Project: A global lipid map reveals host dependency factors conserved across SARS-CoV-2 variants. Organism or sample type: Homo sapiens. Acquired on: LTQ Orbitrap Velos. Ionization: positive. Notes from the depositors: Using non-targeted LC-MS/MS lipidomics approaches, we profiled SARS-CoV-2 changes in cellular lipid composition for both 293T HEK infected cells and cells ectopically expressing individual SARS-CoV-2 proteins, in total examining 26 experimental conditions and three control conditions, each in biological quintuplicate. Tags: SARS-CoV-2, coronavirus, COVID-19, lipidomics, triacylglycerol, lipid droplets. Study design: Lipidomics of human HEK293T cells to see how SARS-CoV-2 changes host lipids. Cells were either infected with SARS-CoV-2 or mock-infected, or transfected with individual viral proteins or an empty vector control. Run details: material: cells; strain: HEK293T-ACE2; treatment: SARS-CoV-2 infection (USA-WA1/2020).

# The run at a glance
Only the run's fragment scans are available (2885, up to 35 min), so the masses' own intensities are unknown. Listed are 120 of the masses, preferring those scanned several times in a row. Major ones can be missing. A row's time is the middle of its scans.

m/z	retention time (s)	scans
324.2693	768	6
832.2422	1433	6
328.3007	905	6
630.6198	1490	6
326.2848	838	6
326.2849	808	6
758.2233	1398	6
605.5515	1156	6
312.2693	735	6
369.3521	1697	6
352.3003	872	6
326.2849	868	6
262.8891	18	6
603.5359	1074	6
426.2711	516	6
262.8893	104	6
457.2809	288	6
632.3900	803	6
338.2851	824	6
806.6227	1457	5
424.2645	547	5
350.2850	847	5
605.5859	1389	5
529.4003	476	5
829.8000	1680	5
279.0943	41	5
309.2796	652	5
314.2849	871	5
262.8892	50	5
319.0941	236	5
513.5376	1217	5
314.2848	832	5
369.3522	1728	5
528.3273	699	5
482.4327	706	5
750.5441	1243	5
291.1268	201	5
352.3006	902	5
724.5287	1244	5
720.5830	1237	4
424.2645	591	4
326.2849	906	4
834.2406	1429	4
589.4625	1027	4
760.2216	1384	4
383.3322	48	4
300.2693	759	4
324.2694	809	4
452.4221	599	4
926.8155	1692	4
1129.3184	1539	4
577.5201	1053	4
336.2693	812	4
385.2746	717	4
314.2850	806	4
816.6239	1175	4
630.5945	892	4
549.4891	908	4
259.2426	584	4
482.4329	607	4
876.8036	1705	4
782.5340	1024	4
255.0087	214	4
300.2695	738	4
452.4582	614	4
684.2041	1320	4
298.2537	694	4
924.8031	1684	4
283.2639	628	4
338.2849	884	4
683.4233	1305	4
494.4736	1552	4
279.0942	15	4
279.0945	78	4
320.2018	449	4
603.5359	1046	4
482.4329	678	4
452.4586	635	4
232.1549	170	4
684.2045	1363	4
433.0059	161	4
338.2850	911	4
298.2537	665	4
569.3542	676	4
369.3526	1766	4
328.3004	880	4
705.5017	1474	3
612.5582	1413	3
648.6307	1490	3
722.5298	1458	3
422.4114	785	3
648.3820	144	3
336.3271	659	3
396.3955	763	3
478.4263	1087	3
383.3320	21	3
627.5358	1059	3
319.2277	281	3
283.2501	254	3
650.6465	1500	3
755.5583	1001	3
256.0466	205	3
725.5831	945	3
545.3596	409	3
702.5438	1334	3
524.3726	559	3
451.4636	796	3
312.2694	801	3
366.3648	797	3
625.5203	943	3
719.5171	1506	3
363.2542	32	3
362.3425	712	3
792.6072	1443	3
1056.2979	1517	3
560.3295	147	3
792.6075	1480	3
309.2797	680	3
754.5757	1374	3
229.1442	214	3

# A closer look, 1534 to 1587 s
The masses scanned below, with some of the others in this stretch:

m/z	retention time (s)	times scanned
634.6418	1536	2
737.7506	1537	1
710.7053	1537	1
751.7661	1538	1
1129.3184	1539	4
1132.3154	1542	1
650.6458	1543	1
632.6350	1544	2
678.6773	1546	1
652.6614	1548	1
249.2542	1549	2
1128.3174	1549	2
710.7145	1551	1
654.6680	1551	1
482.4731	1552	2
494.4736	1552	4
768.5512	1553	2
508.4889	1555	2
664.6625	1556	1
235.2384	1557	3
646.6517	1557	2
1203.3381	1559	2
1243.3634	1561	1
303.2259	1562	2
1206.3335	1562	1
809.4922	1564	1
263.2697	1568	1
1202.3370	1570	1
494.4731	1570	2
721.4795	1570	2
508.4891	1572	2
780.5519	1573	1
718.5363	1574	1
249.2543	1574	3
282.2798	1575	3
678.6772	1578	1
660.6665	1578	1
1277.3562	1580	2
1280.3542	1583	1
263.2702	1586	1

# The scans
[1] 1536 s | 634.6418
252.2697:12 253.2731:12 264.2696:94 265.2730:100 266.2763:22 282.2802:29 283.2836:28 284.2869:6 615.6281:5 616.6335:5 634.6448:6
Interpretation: Likely inorganic or metal-containing ion. This scan alone may not settle the call. (p = 0.78)

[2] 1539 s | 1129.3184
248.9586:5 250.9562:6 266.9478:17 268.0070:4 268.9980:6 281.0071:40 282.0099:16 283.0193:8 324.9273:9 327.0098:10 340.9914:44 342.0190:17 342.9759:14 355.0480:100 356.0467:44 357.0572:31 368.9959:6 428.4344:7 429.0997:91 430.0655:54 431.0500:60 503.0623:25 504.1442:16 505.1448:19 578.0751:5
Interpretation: Likely siloxane background ion. This scan alone may not settle the call. (p = 0.93)

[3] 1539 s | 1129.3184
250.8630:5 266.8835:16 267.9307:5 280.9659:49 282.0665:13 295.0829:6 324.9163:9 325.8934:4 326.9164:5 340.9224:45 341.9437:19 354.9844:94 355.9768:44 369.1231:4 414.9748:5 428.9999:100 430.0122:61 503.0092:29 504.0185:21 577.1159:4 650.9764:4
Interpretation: Likely siloxane background ion. This scan alone may not settle the call. (p = 0.93)

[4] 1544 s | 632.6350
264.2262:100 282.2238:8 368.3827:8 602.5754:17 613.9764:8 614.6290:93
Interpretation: Composition C42H82NO2+; not identified further. This scan alone may not settle the call. Some main peaks are unassigned, so the spectrum may be mixed.

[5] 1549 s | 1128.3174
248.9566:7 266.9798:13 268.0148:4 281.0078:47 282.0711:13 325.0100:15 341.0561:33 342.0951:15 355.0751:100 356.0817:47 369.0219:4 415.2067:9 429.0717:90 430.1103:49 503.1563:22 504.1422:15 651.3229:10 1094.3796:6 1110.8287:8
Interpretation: Likely siloxane background ion. This scan alone may not settle the call. (p = 0.93)

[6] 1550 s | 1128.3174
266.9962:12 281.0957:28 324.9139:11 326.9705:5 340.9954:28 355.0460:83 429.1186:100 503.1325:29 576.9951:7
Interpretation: Likely siloxane background ion. This scan alone may not settle the call. (p = 0.93)

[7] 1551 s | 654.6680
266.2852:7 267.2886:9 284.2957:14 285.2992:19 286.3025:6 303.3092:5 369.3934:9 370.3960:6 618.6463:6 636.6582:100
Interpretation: Composition C42H86NO3+; not identified further. What was isolated is the M+2 isotope of that ion.

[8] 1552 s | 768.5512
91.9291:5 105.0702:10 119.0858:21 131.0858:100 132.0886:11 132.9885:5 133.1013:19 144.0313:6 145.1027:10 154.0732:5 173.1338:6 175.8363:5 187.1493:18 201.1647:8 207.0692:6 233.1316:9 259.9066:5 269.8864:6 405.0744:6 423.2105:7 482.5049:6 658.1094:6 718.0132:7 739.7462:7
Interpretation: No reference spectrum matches. Formula: undetermined. Low-mass fragments fit 133.1013 C10H13+, 131.0858 C10H11+, 119.0858 C9H11+, 105.0702 C8H9+.

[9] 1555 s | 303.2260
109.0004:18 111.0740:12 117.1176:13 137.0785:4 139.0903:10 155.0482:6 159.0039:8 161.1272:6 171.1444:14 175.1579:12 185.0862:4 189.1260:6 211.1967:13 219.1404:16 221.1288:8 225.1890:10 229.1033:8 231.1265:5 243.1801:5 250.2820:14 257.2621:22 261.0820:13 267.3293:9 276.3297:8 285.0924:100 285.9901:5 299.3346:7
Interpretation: Tentative composition C13H32N2NaO4+. This ion alone may not settle the call. Some main peaks are unassigned, so the spectrum may be mixed.

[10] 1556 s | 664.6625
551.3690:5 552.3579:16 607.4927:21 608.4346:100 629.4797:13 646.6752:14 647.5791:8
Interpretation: Composition C43H86NO3+; not identified further. This scan alone may not settle the call. Some main peaks are unassigned, so the spectrum may be mixed.

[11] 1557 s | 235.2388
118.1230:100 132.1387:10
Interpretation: Tentative composition C12H31N2O2+. (p = 0.59)

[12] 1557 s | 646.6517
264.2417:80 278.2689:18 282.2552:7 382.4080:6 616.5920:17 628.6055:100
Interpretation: Composition C43H84NO2+; not identified further. This scan alone may not settle the call. Some main peaks are unassigned, so the spectrum may be mixed.

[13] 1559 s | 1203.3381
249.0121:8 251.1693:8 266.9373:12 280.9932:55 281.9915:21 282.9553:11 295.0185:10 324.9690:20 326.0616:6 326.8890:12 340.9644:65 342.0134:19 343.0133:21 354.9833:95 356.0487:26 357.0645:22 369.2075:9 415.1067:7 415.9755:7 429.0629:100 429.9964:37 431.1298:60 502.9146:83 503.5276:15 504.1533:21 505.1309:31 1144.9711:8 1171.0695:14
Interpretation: Likely siloxane background ion. This scan alone may not settle the call. (p = 0.93)

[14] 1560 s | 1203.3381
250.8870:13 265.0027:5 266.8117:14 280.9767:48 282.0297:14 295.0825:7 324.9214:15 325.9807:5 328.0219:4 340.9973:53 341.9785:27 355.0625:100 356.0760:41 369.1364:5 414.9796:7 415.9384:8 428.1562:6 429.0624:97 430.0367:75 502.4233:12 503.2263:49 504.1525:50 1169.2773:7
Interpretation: Likely siloxane background ion. This scan alone may not settle the call. (p = 0.93)

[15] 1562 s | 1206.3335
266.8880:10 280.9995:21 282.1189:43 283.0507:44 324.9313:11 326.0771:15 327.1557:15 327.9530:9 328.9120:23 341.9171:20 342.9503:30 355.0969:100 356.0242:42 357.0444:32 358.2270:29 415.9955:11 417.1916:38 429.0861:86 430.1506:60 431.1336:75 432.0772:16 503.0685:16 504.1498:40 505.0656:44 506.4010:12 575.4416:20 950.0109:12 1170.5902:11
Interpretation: Likely siloxane background ion. This scan alone may not settle the call. (p = 0.93)

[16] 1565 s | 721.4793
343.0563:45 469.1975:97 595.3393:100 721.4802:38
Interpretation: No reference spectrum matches. Ranked ion formulas (unconfirmed): C39H71NaO8P+ 0.31; C43H65N2O7+ 0.12.

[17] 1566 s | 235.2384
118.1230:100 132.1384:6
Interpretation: Tentative composition C12H31N2O2+. (p = 0.76)

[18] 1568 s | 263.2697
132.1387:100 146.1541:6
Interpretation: Assigned product ions: 146.1541 C8H20NO+, 132.1387 C7H18NO+. Tentative composition C14H35N2O2+. (p = 0.65)

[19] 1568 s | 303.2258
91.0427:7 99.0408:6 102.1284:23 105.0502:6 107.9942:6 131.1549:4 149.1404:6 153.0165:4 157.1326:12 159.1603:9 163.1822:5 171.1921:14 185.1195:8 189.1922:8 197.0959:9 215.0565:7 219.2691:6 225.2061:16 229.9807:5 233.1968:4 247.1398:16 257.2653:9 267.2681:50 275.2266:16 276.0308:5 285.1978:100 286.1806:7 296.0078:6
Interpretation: Tentative composition C13H32N2NaO4+. This ion alone may not settle the call. Some main peaks are unassigned, so the spectrum may be mixed.

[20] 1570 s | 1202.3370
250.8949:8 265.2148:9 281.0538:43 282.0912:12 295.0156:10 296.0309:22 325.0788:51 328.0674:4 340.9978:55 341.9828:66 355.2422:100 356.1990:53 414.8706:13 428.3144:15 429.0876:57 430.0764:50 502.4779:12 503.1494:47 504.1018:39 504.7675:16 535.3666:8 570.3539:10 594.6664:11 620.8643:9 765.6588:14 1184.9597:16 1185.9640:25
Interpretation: Likely siloxane background ion. This scan alone may not settle the call. (p = 0.93)

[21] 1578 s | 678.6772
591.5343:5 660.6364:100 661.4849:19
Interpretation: Tentative composition C44H88NO3+. This scan alone may not settle the call.

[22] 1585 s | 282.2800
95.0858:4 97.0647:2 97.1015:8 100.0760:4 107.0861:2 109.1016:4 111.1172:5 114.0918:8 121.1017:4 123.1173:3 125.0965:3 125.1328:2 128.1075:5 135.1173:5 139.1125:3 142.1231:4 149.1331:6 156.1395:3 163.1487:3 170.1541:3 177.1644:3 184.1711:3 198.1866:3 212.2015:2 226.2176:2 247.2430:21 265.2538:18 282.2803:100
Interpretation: A weak lead: FA 18:1 amide, C18H35NO, [M+H]+. (p = 0.61)

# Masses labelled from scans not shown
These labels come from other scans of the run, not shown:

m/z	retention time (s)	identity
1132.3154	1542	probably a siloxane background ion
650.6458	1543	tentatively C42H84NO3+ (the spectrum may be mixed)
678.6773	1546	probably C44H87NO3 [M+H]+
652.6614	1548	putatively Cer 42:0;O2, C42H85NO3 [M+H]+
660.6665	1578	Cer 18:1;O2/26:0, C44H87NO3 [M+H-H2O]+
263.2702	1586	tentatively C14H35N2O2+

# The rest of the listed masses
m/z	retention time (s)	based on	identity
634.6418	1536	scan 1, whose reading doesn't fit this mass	unknown
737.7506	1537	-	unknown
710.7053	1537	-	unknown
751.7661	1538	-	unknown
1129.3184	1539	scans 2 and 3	probably a siloxane background ion
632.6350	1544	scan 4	probably C42H82NO2+ (the spectrum may be mixed)
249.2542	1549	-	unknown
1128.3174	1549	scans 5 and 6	probably a siloxane background ion
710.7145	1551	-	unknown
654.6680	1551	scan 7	perhaps an isotope peak of C42H86NO3+
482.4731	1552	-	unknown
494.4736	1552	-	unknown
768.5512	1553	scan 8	unknown
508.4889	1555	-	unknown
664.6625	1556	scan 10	probably C43H86NO3+ (the spectrum may be mixed)
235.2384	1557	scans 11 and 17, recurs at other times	tentatively C12H31N2O2+ (perhaps background, or a peak's tail)
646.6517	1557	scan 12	probably C43H84NO2+ (the spectrum may be mixed)
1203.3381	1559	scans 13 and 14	probably a siloxane background ion
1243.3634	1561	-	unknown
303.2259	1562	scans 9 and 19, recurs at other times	tentatively C13H32N2NaO4+ (the spectrum may be mixed) (perhaps background, or a peak's tail)
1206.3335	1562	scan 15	probably a siloxane background ion
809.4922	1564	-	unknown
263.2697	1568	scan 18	tentatively C14H35N2O2+
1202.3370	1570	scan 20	probably a siloxane background ion
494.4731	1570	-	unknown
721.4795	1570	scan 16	unknown
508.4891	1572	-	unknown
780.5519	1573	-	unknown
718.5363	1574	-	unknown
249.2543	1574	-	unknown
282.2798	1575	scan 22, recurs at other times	tentatively FA 18:1 amide, C18H35NO [M+H]+, usually a lab contaminant (perhaps background, or a peak's tail)
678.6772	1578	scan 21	tentatively C44H88NO3+
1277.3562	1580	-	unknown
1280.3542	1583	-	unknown